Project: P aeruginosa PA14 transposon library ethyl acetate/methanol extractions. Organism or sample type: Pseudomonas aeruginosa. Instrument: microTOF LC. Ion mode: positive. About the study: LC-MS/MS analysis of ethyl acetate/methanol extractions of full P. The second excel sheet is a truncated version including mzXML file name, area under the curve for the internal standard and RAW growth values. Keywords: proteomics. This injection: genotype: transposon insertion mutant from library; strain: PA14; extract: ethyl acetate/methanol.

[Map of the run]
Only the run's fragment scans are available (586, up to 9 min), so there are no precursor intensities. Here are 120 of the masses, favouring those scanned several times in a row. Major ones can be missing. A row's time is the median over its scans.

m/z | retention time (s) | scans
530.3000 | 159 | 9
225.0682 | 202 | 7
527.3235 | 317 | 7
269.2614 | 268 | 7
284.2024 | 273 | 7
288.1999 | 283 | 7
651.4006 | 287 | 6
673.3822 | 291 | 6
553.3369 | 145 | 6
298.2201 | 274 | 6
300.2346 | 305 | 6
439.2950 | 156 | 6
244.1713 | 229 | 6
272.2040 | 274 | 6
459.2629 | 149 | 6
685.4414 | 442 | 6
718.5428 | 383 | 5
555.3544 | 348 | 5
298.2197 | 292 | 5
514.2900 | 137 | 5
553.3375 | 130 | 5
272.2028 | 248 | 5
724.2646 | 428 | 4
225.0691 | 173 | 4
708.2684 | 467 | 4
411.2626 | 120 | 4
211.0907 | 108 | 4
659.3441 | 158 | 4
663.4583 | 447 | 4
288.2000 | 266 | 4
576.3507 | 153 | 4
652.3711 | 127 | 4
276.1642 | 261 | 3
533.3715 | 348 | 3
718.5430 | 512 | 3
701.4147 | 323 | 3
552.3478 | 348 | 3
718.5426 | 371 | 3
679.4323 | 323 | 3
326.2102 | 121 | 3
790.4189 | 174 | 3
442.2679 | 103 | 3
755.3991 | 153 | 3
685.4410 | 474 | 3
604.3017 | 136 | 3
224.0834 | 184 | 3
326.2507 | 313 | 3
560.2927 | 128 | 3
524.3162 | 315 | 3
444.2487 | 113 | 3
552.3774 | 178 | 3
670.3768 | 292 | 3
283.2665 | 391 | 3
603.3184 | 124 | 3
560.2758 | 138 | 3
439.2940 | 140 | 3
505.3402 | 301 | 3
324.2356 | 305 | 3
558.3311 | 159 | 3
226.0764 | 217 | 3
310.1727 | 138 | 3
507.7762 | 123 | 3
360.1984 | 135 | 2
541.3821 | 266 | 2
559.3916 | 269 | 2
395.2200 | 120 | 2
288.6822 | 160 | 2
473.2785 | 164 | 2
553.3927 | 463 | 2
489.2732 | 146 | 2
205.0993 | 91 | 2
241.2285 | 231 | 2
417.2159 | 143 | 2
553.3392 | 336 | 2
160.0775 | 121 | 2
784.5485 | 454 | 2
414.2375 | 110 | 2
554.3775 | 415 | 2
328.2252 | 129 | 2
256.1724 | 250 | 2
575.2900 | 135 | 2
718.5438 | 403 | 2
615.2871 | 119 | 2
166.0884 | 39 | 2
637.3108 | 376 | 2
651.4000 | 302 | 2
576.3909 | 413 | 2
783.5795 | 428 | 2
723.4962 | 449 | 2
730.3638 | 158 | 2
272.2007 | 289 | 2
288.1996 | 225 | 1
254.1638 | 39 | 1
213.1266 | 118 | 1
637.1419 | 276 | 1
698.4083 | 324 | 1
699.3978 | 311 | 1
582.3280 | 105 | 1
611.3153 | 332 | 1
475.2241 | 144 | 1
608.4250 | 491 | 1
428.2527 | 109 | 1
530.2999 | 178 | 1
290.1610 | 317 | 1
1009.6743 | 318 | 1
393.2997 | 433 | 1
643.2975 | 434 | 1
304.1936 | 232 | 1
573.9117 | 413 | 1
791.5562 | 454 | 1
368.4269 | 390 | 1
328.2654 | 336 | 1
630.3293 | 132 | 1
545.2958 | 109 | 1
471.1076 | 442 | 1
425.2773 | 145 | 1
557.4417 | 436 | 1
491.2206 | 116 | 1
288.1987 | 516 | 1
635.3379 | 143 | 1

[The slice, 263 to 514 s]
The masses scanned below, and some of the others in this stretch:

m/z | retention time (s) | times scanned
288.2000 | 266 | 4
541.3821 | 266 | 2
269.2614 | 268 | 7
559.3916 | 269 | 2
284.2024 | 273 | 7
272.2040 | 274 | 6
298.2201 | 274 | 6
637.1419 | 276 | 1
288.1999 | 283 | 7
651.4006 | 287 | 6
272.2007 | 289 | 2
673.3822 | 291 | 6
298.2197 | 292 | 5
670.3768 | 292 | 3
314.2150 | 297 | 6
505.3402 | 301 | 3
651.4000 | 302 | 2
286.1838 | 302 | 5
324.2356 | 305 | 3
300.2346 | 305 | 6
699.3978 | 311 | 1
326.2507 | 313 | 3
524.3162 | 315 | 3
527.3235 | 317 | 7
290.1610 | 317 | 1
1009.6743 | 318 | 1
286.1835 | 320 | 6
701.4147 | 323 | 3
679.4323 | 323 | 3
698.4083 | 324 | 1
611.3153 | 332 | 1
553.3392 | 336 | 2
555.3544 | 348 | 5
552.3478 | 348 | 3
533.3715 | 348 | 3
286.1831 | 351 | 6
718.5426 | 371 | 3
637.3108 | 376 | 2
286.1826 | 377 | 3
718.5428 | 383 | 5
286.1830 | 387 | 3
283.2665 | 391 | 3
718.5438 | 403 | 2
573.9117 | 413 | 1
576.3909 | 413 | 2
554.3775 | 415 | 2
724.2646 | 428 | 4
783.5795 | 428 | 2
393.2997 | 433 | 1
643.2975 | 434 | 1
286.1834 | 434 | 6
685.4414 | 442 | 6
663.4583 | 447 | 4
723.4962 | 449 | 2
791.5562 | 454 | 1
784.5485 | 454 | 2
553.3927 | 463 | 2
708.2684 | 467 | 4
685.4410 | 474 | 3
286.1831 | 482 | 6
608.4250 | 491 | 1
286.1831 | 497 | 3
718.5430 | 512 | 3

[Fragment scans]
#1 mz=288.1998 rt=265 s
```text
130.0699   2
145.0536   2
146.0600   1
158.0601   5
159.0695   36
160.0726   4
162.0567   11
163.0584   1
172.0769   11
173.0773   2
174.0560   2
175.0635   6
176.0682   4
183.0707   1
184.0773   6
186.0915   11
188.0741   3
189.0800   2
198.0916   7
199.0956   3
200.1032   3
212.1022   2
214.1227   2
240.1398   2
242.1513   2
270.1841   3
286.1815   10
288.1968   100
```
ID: The ion is C18H26NO2+. Confidence 1.00.
Peaks: 158.0601 = C10H8NO+ | 162.0567 = C9H8NO2+ | 172.0769 = C11H10NO+ | 174.0560 = C10H8NO2+ | 186.0915 = C12H12NO+ | 214.1227 = C14H16NO+ (loss of C4H10O) | 240.1398 = C16H18NO+ | 242.1513 = C16H20NO+ (loss of C2H6O) | 270.1841 = C18H24NO+ (loss of H2O) | 288.1968 = C18H26NO2+ (precursor)

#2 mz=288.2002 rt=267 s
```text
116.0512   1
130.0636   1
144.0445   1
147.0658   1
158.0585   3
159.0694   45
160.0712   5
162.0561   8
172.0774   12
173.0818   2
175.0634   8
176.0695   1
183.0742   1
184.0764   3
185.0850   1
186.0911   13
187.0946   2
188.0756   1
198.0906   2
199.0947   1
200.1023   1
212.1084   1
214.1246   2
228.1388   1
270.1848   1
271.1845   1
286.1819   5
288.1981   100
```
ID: The ion is C18H26NO2+. Confidence 1.00.
Peaks: 158.0585 = C10H8NO+ | 162.0561 = C9H8NO2+ | 172.0774 = C11H10NO+ | 186.0911 = C12H12NO+ | 288.1981 = C18H26NO2+ (precursor)

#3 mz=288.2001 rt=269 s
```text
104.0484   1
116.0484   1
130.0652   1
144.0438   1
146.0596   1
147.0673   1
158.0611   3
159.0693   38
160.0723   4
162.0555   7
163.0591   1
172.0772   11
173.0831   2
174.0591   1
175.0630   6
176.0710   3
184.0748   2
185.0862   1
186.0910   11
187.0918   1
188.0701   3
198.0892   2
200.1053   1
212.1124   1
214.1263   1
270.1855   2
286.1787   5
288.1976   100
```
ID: The ion is C18H26NO2+. Confidence 1.00. Likely class: Quinolines and derivatives.
Peaks: 158.0611 = C10H8NO+ | 162.0555 = C9H8NO2+ | 172.0772 = C11H10NO+ | 176.0710 = C10H10NO2+ | 186.0910 = C12H12NO+ | 188.0701 = C11H10NO2+ | 270.1855 = C18H24NO+ (loss of H2O) | 288.1976 = C18H26NO2+ (precursor)

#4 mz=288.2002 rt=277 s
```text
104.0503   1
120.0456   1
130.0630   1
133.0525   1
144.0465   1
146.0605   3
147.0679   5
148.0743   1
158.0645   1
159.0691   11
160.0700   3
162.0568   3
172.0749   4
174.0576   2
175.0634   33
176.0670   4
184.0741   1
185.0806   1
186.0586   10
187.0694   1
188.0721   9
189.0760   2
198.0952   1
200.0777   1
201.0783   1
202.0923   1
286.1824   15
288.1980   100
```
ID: The ion is C18H26NO2+. Confidence 0.96.
Peaks: 146.0605 = C9H8NO+ | 162.0568 = C9H8NO2+ | 172.0749 = C11H10NO+ | 188.0721 = C11H10NO2+ | 288.1980 = C18H26NO2+ (precursor)

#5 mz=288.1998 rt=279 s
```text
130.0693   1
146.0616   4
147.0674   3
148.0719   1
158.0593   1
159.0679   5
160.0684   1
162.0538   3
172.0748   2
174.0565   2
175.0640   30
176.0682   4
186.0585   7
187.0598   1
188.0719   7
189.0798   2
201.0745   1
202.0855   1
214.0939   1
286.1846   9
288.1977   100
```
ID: The ion is C18H26NO2+. Confidence 1.00. Likely class: Quinolines and derivatives.
Peaks: 146.0616 = C9H8NO+ | 162.0538 = C9H8NO2+ | 172.0748 = C11H10NO+ | 174.0565 = C10H8NO2+ | 188.0719 = C11H10NO2+ | 288.1977 = C18H26NO2+ (precursor)

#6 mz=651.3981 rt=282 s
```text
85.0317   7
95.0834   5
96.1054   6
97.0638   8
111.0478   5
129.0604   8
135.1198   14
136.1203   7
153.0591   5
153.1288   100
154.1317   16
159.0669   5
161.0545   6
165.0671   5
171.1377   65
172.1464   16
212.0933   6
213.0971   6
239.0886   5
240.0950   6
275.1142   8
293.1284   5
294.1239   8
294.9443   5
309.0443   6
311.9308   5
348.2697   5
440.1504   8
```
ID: Ion C32H59O13+, likely [M+H]+ of C32H58O13; structure open. Confidence 0.96. Likely class: Fatty Acyls.
Candidates for C32H58O13 [M+H]+, with the chance of each: Rha-Rha-C10-C10, CCCCCCCC(CC(=O)O)OC(=O)CC(CCCCCCC)OC1OC(C)C(O)C(O)C1OC1OC(C)C(O)C(O)C1O (0.50) | CCCCCCCC(CC(=O)O)OC(=O)CC(CCCCCCC)OC1OC(C)C(O)C(OC2OC(C)C(O)C(O)C2O)C1O (0.08) | something else (0.42)
Peaks: 97.0638 = C6H9O+ | 153.1288 = C10H17O+ | 159.0669 = C7H11O4+ | 171.1377 = C10H19O2+ | 213.0971 = C7H17O7+ | 239.0886 = C12H15O5+ | 275.1142 = C12H19O7+ | 309.0443 = C10H13O11+

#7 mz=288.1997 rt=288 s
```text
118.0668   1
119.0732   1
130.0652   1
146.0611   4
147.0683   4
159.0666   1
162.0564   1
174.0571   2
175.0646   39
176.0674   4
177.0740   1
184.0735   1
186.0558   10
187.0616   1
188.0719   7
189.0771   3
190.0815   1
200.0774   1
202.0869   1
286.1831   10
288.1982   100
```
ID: The ion is C18H26NO2+. Confidence 1.00. Likely class: Quinolines and derivatives.
Peaks: 146.0611 = C9H8NO+ | 188.0719 = C11H10NO2+ | 288.1982 = C18H26NO2+ (precursor)

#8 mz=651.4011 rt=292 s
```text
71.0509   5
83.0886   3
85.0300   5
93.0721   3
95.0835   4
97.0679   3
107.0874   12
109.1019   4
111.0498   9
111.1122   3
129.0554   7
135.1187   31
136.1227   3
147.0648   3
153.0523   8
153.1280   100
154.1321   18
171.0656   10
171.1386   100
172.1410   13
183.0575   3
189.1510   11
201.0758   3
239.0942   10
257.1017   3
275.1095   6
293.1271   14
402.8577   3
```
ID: The ion is C32H59O13+. Confidence 1.00. Likely class: Fatty Acyls.
Peaks: 71.0509 = C4H7O+ | 85.0300 = C4H5O2+ | 107.0874 = C8H11+ | 129.0554 = C6H9O3+ | 153.1280 = C10H17O+ | 171.0656 = C8H11O4+ | 171.1386 = C10H19O2+

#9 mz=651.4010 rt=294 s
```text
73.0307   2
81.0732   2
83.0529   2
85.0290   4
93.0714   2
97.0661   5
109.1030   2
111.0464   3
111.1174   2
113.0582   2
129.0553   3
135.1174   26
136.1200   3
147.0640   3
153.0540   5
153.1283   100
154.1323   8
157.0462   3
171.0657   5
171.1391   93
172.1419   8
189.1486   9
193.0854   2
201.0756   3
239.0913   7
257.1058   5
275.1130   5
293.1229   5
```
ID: The ion is C32H59O13+. Confidence 1.00.
Peaks: 97.0661 = C6H9O+ | 135.1174 = C10H15+ | 153.0540 = C8H9O3+ | 153.1283 = C10H17O+ | 171.0657 = C8H11O4+ | 171.1391 = C10H19O2+ | 189.1486 = C10H21O3+ | 239.0913 = C12H15O5+ | 275.1130 = C12H19O7+ | 293.1229 = C12H21O8+

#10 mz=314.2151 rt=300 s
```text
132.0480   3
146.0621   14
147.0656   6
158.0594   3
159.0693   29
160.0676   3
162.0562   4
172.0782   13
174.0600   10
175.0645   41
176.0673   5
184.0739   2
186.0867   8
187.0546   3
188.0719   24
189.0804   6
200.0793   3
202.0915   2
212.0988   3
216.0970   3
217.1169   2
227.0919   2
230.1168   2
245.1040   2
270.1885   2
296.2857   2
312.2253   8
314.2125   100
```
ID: Ion C20H28NO2+, likely [M+H]+ of C20H27NO2; structure open. Confidence 0.91.
Candidates for C20H27NO2 [M+H]+, with the chance of each: CCCCCCCCCC=Cc1cc(=O)c2ccccc2n1O (in silico) (0.15) | something else (0.85)
Peaks: 158.0594 = C10H8NO+ | 162.0562 = C9H8NO2+ | 188.0719 = C11H10NO2+ | 230.1168 = C14H16NO2+ (loss of C6H12) | 314.2125 = C20H28NO2+ (precursor)

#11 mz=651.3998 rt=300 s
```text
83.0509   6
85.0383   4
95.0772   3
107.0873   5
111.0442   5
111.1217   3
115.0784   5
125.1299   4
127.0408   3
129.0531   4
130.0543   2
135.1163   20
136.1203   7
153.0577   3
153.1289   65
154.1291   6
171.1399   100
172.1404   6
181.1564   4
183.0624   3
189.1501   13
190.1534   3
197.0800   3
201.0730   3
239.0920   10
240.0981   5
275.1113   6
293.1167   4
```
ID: The ion is C32H59O13+. Confidence 1.00.
Peaks: 83.0509 = C5H7O+ | 107.0873 = C8H11+ | 111.0442 = C6H7O2+ | 135.1163 = C10H15+ | 153.1289 = C10H17O+ | 171.1399 = C10H19O2+ | 189.1501 = C10H21O3+ | 239.0920 = C12H15O5+ | 275.1113 = C12H19O7+

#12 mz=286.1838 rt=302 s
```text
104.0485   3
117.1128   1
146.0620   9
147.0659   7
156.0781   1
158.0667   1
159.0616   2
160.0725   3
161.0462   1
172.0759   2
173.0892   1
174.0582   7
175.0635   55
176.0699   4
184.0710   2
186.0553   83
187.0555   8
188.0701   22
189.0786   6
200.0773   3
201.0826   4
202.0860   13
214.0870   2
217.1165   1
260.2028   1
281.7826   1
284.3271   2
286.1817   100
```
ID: Ion C18H24NO2+, likely [M+H]+ of C18H23NO2; structure open. Confidence 0.95.
Peaks: 176.0699 = C10H10NO2+ | 186.0553 = C11H8NO2+ | 188.0701 = C11H10NO2+ (loss of C7H14) | 202.0860 = C12H12NO2+ (loss of C6H12) | 286.1817 = C18H24NO2+ (precursor)

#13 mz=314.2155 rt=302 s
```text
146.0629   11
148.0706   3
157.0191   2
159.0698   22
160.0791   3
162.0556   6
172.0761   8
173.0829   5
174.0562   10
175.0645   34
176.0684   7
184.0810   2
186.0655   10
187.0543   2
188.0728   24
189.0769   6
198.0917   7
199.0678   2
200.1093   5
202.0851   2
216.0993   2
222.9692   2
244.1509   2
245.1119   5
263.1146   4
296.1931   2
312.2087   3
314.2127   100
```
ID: Ion C20H28NO2+, likely [M+H]+ of C20H27NO2; structure open. Confidence 0.92. Likely class: Quinolines and derivatives.
Candidates for C20H27NO2 [M+H]+, with the chance of each: 1-hydroxy-2-[(Z)-undec-4-enyl]quinolin-4-one, CCCCCCC=CCCCc1cc(=O)c2ccccc2n1O (0.21) | CCCCCCC=CCCCc1[nH]c2ccccc2c(=O)c1O (in silico) (0.03) | something else (0.76)
Peaks: 162.0556 = C9H8NO2+ | 172.0761 = C11H10NO+ | 174.0562 = C10H8NO2+ | 188.0728 = C11H10NO2+ | 198.0917 = C13H12NO+ | 200.1093 = C13H14NO+ | 202.0851 = C12H12NO2+ | 216.0993 = C13H14NO2+ (loss of C7H14)

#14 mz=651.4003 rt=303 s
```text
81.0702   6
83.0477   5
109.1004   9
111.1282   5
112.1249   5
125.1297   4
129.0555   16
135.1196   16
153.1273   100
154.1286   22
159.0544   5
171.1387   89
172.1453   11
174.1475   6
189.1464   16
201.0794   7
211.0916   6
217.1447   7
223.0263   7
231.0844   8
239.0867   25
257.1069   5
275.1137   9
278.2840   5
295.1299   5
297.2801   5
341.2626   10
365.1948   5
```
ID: Ion C32H59O13+, likely [M+H]+ of C32H58O13; structure open. Confidence 0.94. Likely class: Fatty Acyls.
Candidates for C32H58O13 [M+H]+, with the chance of each: Rha-Rha-C10-C10, CCCCCCCC(CC(=O)O)OC(=O)CC(CCCCCCC)OC1OC(C)C(O)C(O)C1OC1OC(C)C(O)C(O)C1O (0.49) | CCCCCCCC(CC(=O)O)OC(=O)CC(CCCCCCC)OC1OC(C)C(O)C(OC2OC(C)C(O)C(O)C2O)C1O (0.10) | something else (0.41)
Peaks: 81.0702 = C6H9+ | 83.0477 = C5H7O+ | 109.1004 = C8H13+ | 129.0555 = C6H9O3+ | 153.1273 = C10H17O+ | 171.1387 = C10H19O2+ | 189.1464 = C10H21O3+ | 217.1447 = C11H21O4+ | 223.0263 = C10H7O6+ | 231.0844 = C10H15O6+ | 239.0867 = C19H11+ | 275.1137 = C12H19O7+ | 295.1299 = C19H19O3+ | 297.2801 = C19H37O2+

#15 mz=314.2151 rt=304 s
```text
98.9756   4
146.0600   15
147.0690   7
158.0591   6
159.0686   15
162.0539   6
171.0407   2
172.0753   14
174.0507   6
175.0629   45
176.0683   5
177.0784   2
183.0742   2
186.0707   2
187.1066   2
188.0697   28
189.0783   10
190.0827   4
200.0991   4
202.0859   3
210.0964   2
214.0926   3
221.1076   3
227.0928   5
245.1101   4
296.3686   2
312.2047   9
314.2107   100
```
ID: Ion C20H28NO2+, likely [M+H]+ of C20H27NO2; structure open. Confidence 0.93. Likely class: Quinolines and derivatives.
Candidates for C20H27NO2 [M+H]+, with the chance of each: 1-hydroxy-2-[(Z)-undec-4-enyl]quinolin-4-one, CCCCCCC=CCCCc1cc(=O)c2ccccc2n1O (0.21) | CCCCCCC=CCCCc1[nH]c2ccccc2c(=O)c1O (in silico) (0.03) | something else (0.76)
Peaks: 146.0600 = C9H8NO+ | 158.0591 = C10H8NO+ | 162.0539 = C9H8NO2+ | 172.0753 = C11H10NO+ | 188.0697 = C11H10NO2+ | 202.0859 = C12H12NO2+

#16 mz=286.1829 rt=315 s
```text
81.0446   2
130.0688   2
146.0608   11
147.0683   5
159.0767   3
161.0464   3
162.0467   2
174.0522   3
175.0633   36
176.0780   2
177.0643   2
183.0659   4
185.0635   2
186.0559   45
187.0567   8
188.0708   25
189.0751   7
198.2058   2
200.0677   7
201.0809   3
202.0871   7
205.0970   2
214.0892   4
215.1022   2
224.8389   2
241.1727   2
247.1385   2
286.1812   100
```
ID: Ion C18H24NO2+, likely [M+H]+ of C18H23NO2; structure open. Confidence 0.93.
Peaks: 146.0608 = C9H8NO+ | 186.0559 = C11H8NO2+ | 188.0708 = C11H10NO2+ (loss of C7H14) | 202.0871 = C12H12NO2+ (loss of C6H12) | 286.1812 = C18H24NO2+ (precursor)

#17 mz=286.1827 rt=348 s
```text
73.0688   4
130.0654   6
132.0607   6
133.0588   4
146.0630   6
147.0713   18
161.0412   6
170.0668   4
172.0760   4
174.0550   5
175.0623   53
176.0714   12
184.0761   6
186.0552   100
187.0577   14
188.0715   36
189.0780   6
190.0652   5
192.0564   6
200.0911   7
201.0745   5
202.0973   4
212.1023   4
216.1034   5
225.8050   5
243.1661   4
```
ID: Ion C18H24NO2+, likely [M+H]+ of C18H23NO2; structure open. Confidence 0.95.
Candidates for C18H23NO2 [M+H]+, with the chance of each: 1-hydroxy-2-(non-1-en-1-yl)quinolin-4-one, CCCCCCCC=Cc1cc(=O)c2ccccc2n1O (0.25) | CCCCCCCC=Cc1[nH]c2ccccc2c(=O)c1O (in silico) (0.11) | something else (0.64)
Peaks: 130.0654 = C9H8N+ | 174.0550 = C10H8NO2+ | 176.0714 = C10H10NO2+ | 184.0761 = C12H10NO+ | 186.0552 = C11H8NO2+ | 188.0715 = C11H10NO2+ (loss of C7H14) | 216.1034 = C13H14NO2+ (loss of C5H10)

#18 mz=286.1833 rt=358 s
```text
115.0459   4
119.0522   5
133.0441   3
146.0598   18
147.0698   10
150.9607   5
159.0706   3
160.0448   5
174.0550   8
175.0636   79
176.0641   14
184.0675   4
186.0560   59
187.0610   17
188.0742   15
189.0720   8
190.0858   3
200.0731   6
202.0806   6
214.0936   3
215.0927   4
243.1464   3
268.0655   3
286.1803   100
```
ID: Ion C18H24NO2+, likely [M+H]+ of C18H23NO2; structure open. Confidence 0.95.
Peaks: 146.0598 = C9H8NO+ | 174.0550 = C10H8NO2+ | 186.0560 = C11H8NO2+ | 190.0858 = C11H12NO2+ (loss of C7H12) | 286.1803 = C18H24NO2+ (precursor)

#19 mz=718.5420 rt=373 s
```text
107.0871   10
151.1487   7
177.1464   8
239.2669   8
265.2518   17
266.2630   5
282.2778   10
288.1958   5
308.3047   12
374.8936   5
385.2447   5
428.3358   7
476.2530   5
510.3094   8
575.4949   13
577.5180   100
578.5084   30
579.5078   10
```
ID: Lipid PE 34:1 (C39H76NO8P, [M+H]+); chains and positions are not fixed. Confidence 0.96.
Peaks: 107.0871 = C8H11+ | 151.1487 = C11H19+ | 177.1464 = C9H21O3+ | 265.2518 = C18H33O+ | 282.2778 = C18H36NO+ | 288.1958 = C18H26NO2+ | 428.3358 = C24H46NO5+ | 577.5180 = C37H69O4+ | 579.5078 = C33H72O5P+

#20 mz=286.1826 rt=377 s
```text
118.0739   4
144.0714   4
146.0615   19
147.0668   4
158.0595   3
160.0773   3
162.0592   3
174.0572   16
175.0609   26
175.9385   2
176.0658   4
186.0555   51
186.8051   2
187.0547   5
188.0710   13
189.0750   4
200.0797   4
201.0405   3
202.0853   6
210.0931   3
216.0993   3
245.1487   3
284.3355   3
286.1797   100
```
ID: Ion C18H24NO2+, likely [M+H]+ of C18H23NO2; structure open. Confidence 0.94.
Peaks: 146.0615 = C9H8NO+ | 158.0595 = C10H8NO+ | 160.0773 = C10H10NO+ | 186.0555 = C11H8NO2+ | 188.0710 = C11H10NO2+ (loss of C7H14) | 202.0853 = C12H12NO2+ (loss of C6H12) | 216.0993 = C13H14NO2+ (loss of C5H10) | 286.1797 = C18H24NO2+ (precursor)

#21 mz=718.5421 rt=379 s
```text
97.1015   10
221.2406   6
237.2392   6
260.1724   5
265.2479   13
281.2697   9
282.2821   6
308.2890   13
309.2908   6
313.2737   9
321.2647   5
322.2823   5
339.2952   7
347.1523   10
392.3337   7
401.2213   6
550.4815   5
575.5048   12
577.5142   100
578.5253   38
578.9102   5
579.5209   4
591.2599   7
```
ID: The ion is C39H77NO8P+. Confidence 1.00.
Peaks: 97.1015 = C7H13+ | 282.2821 = C18H36NO+ | 313.2737 = C19H37O3+ | 321.2647 = C17H37O5+ | 550.4815 = C34H64NO4+ | 575.5048 = C37H67O4+ | 578.5253 = C33H73NO4P+

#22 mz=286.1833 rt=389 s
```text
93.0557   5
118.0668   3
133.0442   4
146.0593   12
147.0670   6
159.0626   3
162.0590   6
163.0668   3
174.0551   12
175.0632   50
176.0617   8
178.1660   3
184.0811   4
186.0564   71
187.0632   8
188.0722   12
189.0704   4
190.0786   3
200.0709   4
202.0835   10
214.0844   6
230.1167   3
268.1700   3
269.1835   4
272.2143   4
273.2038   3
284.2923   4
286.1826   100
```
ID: Ion C18H24NO2+, likely [M+H]+ of C18H23NO2; structure open. Confidence 0.96. Likely class: Quinolines and derivatives.
Candidates for C18H23NO2 [M+H]+, with the chance of each: 1-hydroxy-2-(non-1-en-1-yl)quinolin-4-one, CCCCCCCC=Cc1cc(=O)c2ccccc2n1O (0.31) | CCCCCCCC=Cc1[nH]c2ccccc2c(=O)c1O (in silico) (0.09) | something else (0.60)
Peaks: 118.0668 = C8H8N+ | 146.0593 = C9H8NO+ | 174.0551 = C10H8NO2+ | 186.0564 = C11H8NO2+ | 188.0722 = C11H10NO2+ (loss of C7H14) | 200.0709 = C12H10NO2+ (loss of C6H14) | 214.0844 = C13H12NO2+ (loss of C5H12) | 230.1167 = C14H16NO2+ (loss of C4H8) | 268.1700 = C18H22NO+ (loss of H2O) | 286.1826 = C18H24NO2+ (precursor)

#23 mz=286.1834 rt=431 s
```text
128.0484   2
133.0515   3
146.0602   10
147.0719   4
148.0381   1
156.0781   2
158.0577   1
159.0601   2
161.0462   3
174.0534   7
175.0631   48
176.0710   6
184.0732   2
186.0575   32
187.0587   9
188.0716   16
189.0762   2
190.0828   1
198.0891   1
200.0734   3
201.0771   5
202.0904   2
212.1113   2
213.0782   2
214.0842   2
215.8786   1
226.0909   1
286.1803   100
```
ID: Ion C18H24NO2+, likely [M+H]+ of C18H23NO2; structure open. Confidence 0.95.
Candidates for C18H23NO2 [M+H]+, with the chance of each: 1-hydroxy-2-(non-1-en-1-yl)quinolin-4-one, CCCCCCCC=Cc1cc(=O)c2ccccc2n1O (0.25) | CCCCCCCC=Cc1[nH]c2ccccc2c(=O)c1O (in silico) (0.09) | something else (0.66)
Peaks: 146.0602 = C9H8NO+ | 174.0534 = C10H8NO2+ | 176.0710 = C10H10NO2+ | 188.0716 = C11H10NO2+ (loss of C7H14) | 214.0842 = C13H12NO2+ (loss of C5H12) | 286.1803 = C18H24NO2+ (precursor)

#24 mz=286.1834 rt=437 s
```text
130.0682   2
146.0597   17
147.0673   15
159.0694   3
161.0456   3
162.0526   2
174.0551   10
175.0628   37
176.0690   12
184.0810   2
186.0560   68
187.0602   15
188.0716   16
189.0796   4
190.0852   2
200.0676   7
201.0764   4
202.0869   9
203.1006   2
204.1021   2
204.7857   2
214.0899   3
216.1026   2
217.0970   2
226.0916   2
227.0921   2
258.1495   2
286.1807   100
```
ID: Ion C18H24NO2+, likely [M+H]+ of C18H23NO2; structure open. Confidence 0.94. Likely class: Quinolines and derivatives.
Peaks: 146.0597 = C9H8NO+ | 174.0551 = C10H8NO2+ | 186.0560 = C11H8NO2+ | 188.0716 = C11H10NO2+ (loss of C7H14) | 202.0869 = C12H12NO2+ (loss of C6H12) | 286.1807 = C18H24NO2+ (precursor)

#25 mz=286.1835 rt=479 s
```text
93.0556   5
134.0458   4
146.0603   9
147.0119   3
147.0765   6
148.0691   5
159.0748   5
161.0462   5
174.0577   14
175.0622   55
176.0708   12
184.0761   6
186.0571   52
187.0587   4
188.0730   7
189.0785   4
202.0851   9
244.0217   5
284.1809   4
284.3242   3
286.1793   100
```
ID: Ion C18H24NO2+, likely [M+H]+ of C18H23NO2; structure open. Confidence 0.93.
Peaks: 146.0603 = C9H8NO+ | 176.0708 = C10H10NO2+ | 184.0761 = C12H10NO+ | 186.0571 = C11H8NO2+ | 202.0851 = C12H12NO2+ (loss of C6H12) | 286.1793 = C18H24NO2+ (precursor)

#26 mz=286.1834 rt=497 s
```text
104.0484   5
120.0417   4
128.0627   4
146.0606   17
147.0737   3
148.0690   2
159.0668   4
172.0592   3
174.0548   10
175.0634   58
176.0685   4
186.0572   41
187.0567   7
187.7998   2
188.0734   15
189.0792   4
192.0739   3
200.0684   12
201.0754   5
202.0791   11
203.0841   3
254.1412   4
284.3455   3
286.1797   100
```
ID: Ion C18H24NO2+, likely [M+H]+ of C18H23NO2; structure open. Confidence 0.93.
Peaks: 104.0484 = C7H6N+ | 146.0606 = C9H8NO+ | 174.0548 = C10H8NO2+ | 200.0684 = C12H10NO2+ (loss of C6H14) | 286.1797 = C18H24NO2+ (precursor)

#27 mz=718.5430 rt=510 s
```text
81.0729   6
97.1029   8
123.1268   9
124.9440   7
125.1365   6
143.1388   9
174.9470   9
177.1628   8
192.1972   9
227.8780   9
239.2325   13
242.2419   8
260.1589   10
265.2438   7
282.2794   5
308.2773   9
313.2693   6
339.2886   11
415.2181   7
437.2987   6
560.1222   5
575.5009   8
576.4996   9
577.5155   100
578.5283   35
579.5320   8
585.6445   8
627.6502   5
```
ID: The ion is C39H77NO8P+. Confidence 0.96.
Peaks: 97.1029 = C7H13+ | 177.1628 = C13H21+ | 282.2794 = C18H36NO+ | 339.2886 = C21H39O3+ | 576.4996 = C36H66NO4+ | 577.5155 = C37H69O4+ | 578.5283 = C33H73NO4P+

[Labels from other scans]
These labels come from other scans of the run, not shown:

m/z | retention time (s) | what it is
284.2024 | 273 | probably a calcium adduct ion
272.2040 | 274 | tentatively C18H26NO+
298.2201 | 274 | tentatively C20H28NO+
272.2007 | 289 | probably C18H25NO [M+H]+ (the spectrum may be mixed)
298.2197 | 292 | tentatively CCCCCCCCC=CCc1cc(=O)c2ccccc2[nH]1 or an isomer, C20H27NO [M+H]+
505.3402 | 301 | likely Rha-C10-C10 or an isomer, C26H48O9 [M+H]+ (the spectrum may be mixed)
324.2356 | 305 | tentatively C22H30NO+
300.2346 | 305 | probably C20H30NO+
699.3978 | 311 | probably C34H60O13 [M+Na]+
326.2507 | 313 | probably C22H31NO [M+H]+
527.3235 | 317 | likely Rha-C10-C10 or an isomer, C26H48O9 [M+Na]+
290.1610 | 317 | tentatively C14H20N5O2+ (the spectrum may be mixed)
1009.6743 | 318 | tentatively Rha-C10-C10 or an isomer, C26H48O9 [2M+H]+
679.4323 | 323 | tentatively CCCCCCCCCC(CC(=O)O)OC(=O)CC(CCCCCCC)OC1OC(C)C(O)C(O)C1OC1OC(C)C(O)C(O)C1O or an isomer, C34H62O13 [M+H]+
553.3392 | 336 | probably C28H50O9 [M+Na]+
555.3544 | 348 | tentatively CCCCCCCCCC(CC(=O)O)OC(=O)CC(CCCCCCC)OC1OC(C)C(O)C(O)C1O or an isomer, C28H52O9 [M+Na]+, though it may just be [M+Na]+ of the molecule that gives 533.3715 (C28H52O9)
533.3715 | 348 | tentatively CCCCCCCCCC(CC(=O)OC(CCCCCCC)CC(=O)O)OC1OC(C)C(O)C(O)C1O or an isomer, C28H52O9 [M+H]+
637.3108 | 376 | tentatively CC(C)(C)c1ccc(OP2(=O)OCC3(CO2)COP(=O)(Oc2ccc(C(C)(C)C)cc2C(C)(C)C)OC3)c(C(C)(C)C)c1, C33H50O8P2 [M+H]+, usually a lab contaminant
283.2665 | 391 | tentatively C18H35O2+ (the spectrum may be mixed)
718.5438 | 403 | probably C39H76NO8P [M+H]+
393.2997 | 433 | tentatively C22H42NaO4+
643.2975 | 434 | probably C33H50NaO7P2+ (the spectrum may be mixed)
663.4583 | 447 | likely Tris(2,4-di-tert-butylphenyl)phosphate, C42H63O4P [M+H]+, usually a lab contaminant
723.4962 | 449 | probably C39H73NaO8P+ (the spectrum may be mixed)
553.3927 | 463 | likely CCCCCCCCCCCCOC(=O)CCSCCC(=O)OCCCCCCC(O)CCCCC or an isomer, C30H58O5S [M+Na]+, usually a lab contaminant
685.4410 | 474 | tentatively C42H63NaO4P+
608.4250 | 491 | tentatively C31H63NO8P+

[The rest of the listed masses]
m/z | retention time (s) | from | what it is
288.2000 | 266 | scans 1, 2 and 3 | C18H26NO2+
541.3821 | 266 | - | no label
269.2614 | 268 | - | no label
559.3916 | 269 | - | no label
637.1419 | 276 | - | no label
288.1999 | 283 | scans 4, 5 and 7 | C18H26NO2+
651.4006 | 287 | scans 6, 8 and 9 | probably C32H58O13 [M+H]+
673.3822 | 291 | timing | probably [M+Na]+ of the molecule that gives 651.4006 (C32H58O13)
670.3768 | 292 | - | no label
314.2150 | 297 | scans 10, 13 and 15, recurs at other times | probably C20H27NO2 [M+H]+ (perhaps background, or a peak's tail)
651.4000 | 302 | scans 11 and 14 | probably C32H58O13 [M+H]+
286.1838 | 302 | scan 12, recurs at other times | probably C18H23NO2 [M+H]+ (perhaps background, or a peak's tail)
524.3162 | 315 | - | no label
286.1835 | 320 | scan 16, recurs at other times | probably C18H23NO2 [M+H]+ (perhaps background, or a peak's tail)
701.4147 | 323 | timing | probably [M+Na]+ of the molecule that gives 679.4323 (C34H62O13)
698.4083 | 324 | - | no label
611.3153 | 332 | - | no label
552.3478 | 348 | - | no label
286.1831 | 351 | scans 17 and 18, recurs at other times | probably C18H23NO2 [M+H]+ (perhaps background, or a peak's tail)
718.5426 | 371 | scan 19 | PE 34:1, C39H76NO8P [M+H]+
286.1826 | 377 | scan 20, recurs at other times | probably C18H23NO2 [M+H]+ (perhaps background, or a peak's tail)
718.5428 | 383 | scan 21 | C39H77NO8P+
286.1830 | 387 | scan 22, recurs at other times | probably C18H23NO2 [M+H]+ (perhaps background, or a peak's tail)
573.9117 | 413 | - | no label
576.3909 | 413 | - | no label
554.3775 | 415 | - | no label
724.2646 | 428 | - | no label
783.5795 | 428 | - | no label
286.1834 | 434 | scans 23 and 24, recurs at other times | probably C18H23NO2 [M+H]+ (perhaps background, or a peak's tail)
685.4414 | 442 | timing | probably [M+Na]+ of the molecule that gives 663.4583 (likely Tris(2,4-di-tert-butylphenyl)phosphate), usually a lab contaminant
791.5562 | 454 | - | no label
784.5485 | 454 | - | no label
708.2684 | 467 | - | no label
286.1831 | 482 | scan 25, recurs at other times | probably C18H23NO2 [M+H]+ (perhaps background, or a peak's tail)
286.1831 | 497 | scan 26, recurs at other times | probably C18H23NO2 [M+H]+ (perhaps background, or a peak's tail)
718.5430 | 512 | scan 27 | C39H77NO8P+

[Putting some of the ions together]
- At 287 s, 2 masses probably come from one molecule, C32H58O13: 651.4006 [M+H]+ and 673.3822 [M+Na]+.
- At 323 s, 2 masses probably come from one molecule, tentatively CCCCCCCCCC(CC(=O)O)OC(=O)CC(CCCCCCC)OC1OC(C)C(O)C(O)C1OC1OC(C)C(O)C(O)C1O or an isomer (C34H62O13): 679.4323 [M+H]+ and 701.4147 [M+Na]+.
- At 447 s, 2 masses probably come from one molecule, likely Tris(2,4-di-tert-butylphenyl)phosphate (C42H63O4P), usually a lab contaminant: 663.4583 [M+H]+ and 685.4414 [M+Na]+.